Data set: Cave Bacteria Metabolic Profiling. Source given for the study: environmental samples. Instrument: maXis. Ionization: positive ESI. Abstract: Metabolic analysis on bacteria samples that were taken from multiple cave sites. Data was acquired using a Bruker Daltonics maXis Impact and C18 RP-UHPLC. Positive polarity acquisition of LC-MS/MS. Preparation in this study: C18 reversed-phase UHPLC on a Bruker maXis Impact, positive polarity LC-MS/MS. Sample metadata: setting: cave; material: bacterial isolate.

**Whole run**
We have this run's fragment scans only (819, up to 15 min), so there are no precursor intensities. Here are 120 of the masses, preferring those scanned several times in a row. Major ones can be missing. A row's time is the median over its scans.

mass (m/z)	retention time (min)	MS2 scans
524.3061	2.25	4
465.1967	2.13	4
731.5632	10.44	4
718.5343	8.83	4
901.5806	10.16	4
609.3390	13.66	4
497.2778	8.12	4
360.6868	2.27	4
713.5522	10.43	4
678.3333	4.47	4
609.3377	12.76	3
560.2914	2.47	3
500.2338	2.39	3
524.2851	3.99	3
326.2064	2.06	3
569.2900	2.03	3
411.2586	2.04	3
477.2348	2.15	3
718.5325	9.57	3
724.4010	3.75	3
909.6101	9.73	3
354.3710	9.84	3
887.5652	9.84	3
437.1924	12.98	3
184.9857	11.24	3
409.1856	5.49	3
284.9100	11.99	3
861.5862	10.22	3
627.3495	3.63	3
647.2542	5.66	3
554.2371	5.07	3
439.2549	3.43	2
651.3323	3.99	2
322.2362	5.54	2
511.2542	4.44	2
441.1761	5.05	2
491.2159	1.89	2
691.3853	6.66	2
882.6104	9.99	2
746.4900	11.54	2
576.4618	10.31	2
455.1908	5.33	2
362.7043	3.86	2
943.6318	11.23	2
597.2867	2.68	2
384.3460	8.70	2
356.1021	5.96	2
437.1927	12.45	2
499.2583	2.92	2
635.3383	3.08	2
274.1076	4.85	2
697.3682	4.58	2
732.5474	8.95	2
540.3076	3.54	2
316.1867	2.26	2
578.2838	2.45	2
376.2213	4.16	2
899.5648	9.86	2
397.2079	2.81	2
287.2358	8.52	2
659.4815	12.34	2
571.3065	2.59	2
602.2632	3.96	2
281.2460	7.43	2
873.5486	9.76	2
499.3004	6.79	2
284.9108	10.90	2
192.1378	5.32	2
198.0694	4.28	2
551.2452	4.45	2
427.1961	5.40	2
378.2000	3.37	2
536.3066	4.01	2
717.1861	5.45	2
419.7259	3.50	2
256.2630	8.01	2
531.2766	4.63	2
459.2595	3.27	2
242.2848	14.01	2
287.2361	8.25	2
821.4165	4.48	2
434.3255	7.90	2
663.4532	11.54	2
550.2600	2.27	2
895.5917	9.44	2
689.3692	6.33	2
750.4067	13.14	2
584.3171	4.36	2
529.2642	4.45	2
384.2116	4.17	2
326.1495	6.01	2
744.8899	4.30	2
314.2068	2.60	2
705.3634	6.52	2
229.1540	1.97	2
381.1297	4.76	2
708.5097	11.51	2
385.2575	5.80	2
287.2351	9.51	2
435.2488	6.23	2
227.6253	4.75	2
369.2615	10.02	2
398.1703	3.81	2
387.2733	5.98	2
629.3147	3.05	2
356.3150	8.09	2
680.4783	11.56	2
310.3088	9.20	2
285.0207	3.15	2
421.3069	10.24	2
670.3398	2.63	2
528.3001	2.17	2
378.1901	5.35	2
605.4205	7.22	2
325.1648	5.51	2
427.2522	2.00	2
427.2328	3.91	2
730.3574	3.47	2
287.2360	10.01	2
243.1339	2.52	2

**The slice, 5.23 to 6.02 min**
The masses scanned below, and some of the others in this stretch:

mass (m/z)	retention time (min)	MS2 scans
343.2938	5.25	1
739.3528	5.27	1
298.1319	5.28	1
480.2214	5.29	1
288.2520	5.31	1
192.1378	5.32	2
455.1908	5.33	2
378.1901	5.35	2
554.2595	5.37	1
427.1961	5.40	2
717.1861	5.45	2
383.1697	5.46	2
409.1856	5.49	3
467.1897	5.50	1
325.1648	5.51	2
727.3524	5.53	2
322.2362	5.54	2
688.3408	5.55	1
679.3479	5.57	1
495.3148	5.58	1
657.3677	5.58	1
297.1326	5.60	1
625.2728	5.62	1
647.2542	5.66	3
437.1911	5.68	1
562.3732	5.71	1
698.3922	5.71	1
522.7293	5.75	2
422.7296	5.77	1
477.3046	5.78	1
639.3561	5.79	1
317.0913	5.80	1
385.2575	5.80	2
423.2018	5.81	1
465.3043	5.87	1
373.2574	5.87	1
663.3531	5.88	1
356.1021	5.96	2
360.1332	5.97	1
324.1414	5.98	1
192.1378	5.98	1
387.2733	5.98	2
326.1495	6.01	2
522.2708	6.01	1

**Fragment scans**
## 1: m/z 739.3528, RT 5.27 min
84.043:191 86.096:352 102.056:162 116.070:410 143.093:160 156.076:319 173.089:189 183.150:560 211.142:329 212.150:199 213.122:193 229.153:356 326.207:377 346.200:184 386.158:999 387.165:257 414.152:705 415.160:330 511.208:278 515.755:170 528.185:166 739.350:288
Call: Small ions: 116.070 C5H10NO2+, 102.056 C4H8NO2+, 86.096 C5H12N+. Possible markers: 86.096 (leucine or isoleucine immonium). No confident formula. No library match.

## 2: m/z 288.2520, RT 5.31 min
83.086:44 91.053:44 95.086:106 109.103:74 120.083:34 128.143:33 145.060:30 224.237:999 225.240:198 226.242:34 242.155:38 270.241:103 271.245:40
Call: Ion C16H34NO3+, likely [M+H]+ of C16H33NO3; structure open. Confidence 0.94.
Possible structures for C16H33NO3 [M+H]+ (probability): CCCCCCCCCCCCCC(O)C(N)C(=O)O (in silico), p=8%; NC(CCCCCCCCCCCCCCO)C(=O)O (in silico), p=5%; other, p=87%
Peak formulas, by exact mass: 83.086 C6H11+; 91.053 C7H7+; 95.086 C7H11+; 224.237 C15H30N+ loss of CH2O2 + H2O; 270.241 C16H32NO2+ loss of H2O

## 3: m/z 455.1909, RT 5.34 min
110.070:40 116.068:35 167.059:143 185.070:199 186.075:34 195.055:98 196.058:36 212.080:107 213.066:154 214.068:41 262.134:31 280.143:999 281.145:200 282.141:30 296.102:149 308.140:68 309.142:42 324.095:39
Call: Best ion formula, uncertain: C23H27N4O6+. Confidence 0.53.
Peak formulas, by exact mass: 110.070 C5H8N3+; 167.059 C11H7N2+; 185.070 C11H9N2O+; 195.055 C12H7N2O+; 212.080 C12H10N3O+; 213.066 C12H9N2O2+; 280.143 C17H18N3O+; 296.102 C16H14N3O3+; 308.140 C18H18N3O2+

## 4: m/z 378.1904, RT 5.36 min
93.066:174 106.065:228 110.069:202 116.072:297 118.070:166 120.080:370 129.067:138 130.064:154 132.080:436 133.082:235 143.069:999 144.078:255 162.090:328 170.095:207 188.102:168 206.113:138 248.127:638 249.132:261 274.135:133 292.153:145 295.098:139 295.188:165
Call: Ion C20H28NO6+, likely [M+H]+ of C20H27NO6; structure open. Confidence 0.82.
Possible structures for C20H27NO6 [M+H]+ (probability): C=C(C)C(=O)OCC(O)CN(CC(O)COC(=O)C(=C)C)c1ccccc1, p=32%; Senecionine acetate, CC=C1CC(C)C(C)(OC(C)=O)C(=O)OCC2=CCN3CCC(OC1=O)C23, p=3%; other, p=65%
Peak formulas, by exact mass: 106.065 C7H8N+; 116.072 C5H10NO2+; 120.080 C8H10N+; 130.064 C9H8N+; 132.080 C9H10N+; 143.069 C7H11O3+; 162.090 C10H12NO+; 170.095 C12H12N+; 248.127 C14H18NO3+; 292.153 C16H22NO4+ loss of C4H6O2; 295.188 C17H27O4+ loss of C3HNO2

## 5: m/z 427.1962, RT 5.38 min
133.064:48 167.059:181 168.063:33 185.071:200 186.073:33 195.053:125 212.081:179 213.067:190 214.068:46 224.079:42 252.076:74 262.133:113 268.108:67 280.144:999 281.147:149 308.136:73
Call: Tentatively CCC(C)C(NC(=O)c1cc2c(cn1)[nH]c1ccccc12)C(=O)NC(C(=O)O)C(C)O or a related isomer (C22H26N4O5, [M+H]+). Confidence 0.50. Likely class: Carboxylic acids and derivatives.
Peak formulas, by exact mass: 133.064 C9H9O+; 167.059 C11H7N2+; 185.071 C11H9N2O+; 212.081 C12H10N3O+; 213.067 C12H9N2O2+; 252.076 C14H10N3O2+; 262.133 C17H16N3+; 268.108 C15H14N3O2+; 280.144 C17H18N3O+

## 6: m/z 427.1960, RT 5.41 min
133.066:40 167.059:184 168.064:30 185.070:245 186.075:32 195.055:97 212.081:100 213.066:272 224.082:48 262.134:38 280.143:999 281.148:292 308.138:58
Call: Ion C22H27N4O5+, likely [M+H]+ of C22H26N4O5; structure open. Confidence 0.94. Likely class: Carboxylic acids and derivatives.
Peak formulas, by exact mass: 133.066 C9H9O+; 167.059 C11H7N2+; 185.070 C11H9N2O+; 195.055 C12H7N2O+; 212.081 C12H10N3O+; 213.066 C12H9N2O2+; 224.082 C13H10N3O+; 280.143 C17H18N3O+; 308.138 C18H18N3O2+

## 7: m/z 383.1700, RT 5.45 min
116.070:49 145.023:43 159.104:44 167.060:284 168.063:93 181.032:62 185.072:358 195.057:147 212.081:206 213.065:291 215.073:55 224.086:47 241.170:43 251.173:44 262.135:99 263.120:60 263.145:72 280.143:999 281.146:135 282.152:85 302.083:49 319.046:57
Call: Best ion formula, uncertain: C20H23N4O4+. Confidence 0.67.
Peak formulas, by exact mass: 116.070 C5H10NO2+; 145.023 C4H5N2O4+; 167.060 C11H7N2+; 185.072 C11H9N2O+; 195.057 C12H7N2O+; 212.081 C12H10N3O+; 213.065 C12H9N2O2+; 241.170 C16H21N2+; 262.135 C17H16N3+; 263.120 C17H15N2O+; 280.143 C17H18N3O+; 282.152 C18H20NO2+

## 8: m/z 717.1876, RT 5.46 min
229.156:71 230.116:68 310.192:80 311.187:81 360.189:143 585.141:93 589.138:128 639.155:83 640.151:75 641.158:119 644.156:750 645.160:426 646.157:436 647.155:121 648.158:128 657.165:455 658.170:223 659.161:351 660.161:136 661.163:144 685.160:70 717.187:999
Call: Mass differences fit C2H4O2 to 657.165, C5H8O4 to 585.141. No confident formula. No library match.

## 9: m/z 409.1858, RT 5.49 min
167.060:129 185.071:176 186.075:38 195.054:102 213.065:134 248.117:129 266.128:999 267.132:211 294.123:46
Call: Tentatively CC(C)C(NC(=O)c1cc2c(cn1)[nH]c1ccccc12)C(=O)N1CCCC1C(=O)O or a related isomer (C22H24N4O4, [M+H]+). Confidence 0.63.
Peak formulas, by exact mass: 167.060 C11H7N2+; 185.071 C11H9N2O+; 195.054 C12H7N2O+; 213.065 C12H9N2O2+; 248.117 C16H14N3+; 266.128 C16H16N3O+; 294.123 C17H16N3O2+

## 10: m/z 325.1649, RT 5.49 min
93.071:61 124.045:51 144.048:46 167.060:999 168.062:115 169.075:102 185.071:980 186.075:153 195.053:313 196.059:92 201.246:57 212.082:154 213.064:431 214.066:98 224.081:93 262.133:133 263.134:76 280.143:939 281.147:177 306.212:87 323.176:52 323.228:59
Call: Ion C18H21N4O2+, likely [M+H]+ of C18H20N4O2; structure open. Confidence 0.82.
Peak formulas, by exact mass: 93.071 C7H9+; 167.060 C11H7N2+; 169.075 C11H9N2+; 185.071 C11H9N2O+; 212.082 C12H10N3O+; 213.064 C12H9N2O2+; 224.081 C13H10N3O+; 262.133 C17H16N3+ loss of CH5NO2; 280.143 C17H18N3O+ loss of CH3NO

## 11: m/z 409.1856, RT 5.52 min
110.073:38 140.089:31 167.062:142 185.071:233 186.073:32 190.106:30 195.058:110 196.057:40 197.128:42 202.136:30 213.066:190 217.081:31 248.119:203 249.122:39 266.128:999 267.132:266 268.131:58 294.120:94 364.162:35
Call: Tentatively CC(C)C(NC(=O)c1cc2c(cn1)[nH]c1ccccc12)C(=O)N1CCCC1C(=O)O or a related isomer (C22H24N4O4, [M+H]+). Confidence 0.60.
Peak formulas, by exact mass: 167.062 C11H7N2+; 185.071 C11H9N2O+; 197.128 C10H17N2O2+; 213.066 C12H9N2O2+; 248.119 C16H14N3+; 266.128 C16H16N3O+; 294.120 C17H16N3O2+

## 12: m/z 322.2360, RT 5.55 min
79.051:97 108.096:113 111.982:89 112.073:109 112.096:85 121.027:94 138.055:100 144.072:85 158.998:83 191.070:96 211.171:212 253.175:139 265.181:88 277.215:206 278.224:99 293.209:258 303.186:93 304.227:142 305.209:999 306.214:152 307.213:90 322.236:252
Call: Best ion formula, uncertain: C19H32NO3+. Confidence 0.70.
Peak formulas, by exact mass: 121.027 C7H5O2+; 138.055 C7H8NO2+; 211.171 C13H23O2+; 265.181 C16H25O3+ loss of C3H7N; 277.215 C18H29O2+ loss of CH3NO; 293.209 C18H29O3+ loss of CH3N; 304.227 C19H30NO2+ loss of H2O; 305.209 C19H29O3+ loss of NH3; 322.236 C19H32NO3+ precursor

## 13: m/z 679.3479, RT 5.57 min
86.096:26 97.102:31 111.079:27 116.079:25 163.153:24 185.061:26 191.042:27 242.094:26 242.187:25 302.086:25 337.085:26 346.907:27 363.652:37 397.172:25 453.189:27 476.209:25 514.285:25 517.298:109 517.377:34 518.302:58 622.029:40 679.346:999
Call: Mass differences fit C6H10O5 to 517.298. Small ions: 97.102 C7H13+, 86.096 C5H12N+. Possible markers: 86.096 (leucine or isoleucine immonium). No confident formula. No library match.

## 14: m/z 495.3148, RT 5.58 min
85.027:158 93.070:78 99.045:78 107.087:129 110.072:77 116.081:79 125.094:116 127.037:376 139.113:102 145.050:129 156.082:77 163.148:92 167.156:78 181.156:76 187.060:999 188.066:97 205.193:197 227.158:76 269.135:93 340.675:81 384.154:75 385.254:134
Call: Small ions: 167.156 C10H19N2+, 139.113 C9H15O+, 107.087 C8H11+. No confident formula. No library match.

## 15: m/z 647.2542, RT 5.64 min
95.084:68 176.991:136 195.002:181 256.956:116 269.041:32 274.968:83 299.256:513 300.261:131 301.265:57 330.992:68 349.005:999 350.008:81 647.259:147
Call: Ion C24H50NaO14P2+, likely [M+Na]+ of C24H50O14P2; structure open.

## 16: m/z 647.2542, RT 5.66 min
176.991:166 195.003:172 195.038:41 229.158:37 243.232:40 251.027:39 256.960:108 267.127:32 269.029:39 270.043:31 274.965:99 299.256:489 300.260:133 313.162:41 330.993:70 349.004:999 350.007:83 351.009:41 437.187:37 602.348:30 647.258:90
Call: Ion C24H50NaO14P2+, likely [M+Na]+ of C24H50O14P2; structure open.

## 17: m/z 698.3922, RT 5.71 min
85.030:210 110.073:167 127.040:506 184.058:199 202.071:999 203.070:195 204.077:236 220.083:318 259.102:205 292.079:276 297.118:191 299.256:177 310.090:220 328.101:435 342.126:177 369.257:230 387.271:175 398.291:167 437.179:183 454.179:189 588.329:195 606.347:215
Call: Small ions: 85.030 C4H5O2+. Formula candidates: C39H56NO10+, score 0.10. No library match.

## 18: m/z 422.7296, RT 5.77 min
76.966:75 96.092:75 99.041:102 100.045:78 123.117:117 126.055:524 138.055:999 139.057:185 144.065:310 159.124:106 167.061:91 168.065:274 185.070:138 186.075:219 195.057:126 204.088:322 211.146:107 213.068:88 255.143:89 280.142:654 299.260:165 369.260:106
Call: No confident formula. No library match.

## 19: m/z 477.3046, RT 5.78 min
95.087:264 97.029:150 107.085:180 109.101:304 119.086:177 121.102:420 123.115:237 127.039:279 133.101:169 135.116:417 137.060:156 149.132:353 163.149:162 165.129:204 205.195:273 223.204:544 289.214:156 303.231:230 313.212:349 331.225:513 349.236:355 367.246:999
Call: Small ions: 163.149 C12H19+, 121.102 C9H13+, 95.087 C7H11+. No confident formula. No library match.

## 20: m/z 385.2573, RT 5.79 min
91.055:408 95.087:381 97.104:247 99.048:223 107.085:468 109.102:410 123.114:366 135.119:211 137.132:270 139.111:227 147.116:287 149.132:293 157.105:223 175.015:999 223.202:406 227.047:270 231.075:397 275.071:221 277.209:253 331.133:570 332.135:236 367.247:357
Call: Mass differences fit H2O to 367.247, C6H10O5 to 223.202. Small ions: 109.102 C8H13+, 95.087 C7H11+. No confident formula. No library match.

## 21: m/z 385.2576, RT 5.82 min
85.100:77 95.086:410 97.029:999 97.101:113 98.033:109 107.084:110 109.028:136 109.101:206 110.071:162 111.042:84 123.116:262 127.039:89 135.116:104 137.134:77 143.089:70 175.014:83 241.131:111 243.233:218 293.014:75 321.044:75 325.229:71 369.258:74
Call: Best ion formula, uncertain: C21H37O6+. Confidence 0.58.
Peak formulas, by exact mass: 85.100 C6H13+; 95.086 C7H11+; 97.029 C5H5O2+; 97.101 C7H13+; 107.084 C8H11+; 109.028 C6H5O2+; 109.101 C8H13+; 123.116 C9H15+; 127.039 C6H7O3+; 135.116 C10H15+; 137.134 C10H17+; 243.233 C15H31O2+

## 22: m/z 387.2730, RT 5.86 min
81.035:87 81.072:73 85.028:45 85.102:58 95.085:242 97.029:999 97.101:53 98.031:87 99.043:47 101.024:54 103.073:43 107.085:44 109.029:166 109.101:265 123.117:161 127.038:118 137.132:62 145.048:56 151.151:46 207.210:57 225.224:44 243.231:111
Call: Composition C21H39O6+; not identified further. Confidence 0.93.
Peak formulas, by exact mass: 81.035 C5H5O+; 81.072 C6H9+; 85.028 C4H5O2+; 85.102 C6H13+; 95.085 C7H11+; 97.029 C5H5O2+; 97.101 C7H13+; 99.043 C5H7O2+; 101.024 C4H5O3+; 107.085 C8H11+; 109.029 C6H5O2+; 109.101 C8H13+; 123.117 C9H15+; 127.038 C6H7O3+; 137.132 C10H17+; 145.048 C6H9O4+; 207.210 C15H27+; 225.224 C15H29O+; 243.231 C15H31O2+

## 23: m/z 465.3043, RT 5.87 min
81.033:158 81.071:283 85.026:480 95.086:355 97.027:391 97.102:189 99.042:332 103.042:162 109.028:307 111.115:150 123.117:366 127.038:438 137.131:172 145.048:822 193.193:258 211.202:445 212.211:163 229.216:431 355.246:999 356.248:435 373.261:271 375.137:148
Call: Small ions: 111.115 C8H15+, 97.102 C7H13+, 95.086 C7H11+, 81.071 C6H9+. No confident formula. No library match.

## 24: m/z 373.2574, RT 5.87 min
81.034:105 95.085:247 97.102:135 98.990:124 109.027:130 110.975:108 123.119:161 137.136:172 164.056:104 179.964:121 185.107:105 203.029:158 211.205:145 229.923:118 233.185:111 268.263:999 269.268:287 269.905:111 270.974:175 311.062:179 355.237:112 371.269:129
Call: Mass differences fit C6H10O5 to 211.205. Small ions: 97.102 C7H13+. No confident formula. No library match.

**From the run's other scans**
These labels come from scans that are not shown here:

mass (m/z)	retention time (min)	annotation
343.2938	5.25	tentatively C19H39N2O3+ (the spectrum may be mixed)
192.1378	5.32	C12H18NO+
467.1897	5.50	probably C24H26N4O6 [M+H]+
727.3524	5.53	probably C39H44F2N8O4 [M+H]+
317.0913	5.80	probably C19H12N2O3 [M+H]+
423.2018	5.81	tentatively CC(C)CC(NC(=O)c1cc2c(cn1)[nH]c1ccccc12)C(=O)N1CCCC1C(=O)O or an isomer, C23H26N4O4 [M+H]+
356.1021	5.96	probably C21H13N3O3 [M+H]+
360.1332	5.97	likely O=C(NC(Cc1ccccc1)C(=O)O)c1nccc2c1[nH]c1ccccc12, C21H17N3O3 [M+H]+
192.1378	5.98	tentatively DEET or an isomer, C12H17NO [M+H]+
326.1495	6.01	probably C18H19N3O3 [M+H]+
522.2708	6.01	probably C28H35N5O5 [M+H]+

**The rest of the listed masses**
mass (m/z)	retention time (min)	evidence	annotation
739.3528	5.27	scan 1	not assigned
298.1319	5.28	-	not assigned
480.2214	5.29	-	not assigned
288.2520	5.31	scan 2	probably C16H33NO3 [M+H]+
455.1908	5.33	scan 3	tentatively C23H27N4O6+
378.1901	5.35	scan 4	probably C20H27NO6 [M+H]+
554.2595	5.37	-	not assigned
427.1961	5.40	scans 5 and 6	tentatively CCC(C)C(NC(=O)c1cc2c(cn1)[nH]c1ccccc12)C(=O)NC(C(=O)O)C(C)O or an isomer, C22H26N4O5 [M+H]+
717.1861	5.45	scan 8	not assigned
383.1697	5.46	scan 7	tentatively C20H23N4O4+
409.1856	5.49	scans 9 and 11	tentatively CC(C)C(NC(=O)c1cc2c(cn1)[nH]c1ccccc12)C(=O)N1CCCC1C(=O)O or an isomer, C22H24N4O4 [M+H]+
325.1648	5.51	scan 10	probably C18H20N4O2 [M+H]+
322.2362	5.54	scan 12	tentatively C19H32NO3+
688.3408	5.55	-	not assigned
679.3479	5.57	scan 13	not assigned
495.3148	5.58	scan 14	not assigned
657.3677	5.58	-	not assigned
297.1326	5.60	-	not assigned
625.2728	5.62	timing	probably [M+H]+ of the molecule that gives 647.2542 (C24H50O14P2)
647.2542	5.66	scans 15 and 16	probably C24H50O14P2 [M+Na]+
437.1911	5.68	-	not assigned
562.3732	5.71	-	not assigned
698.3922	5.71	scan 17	not assigned
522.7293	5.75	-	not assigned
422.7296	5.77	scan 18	not assigned
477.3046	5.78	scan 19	not assigned
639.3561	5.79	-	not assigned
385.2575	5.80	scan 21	tentatively C21H37O6+
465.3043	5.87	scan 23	not assigned
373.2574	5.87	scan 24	not assigned
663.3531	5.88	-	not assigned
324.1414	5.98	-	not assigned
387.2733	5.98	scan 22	C21H39O6+

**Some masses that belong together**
- At 5.66 min, 2 masses probably come from one molecule, C24H50O14P2: 647.2542 [M+Na]+ and 625.2728 [M+H]+.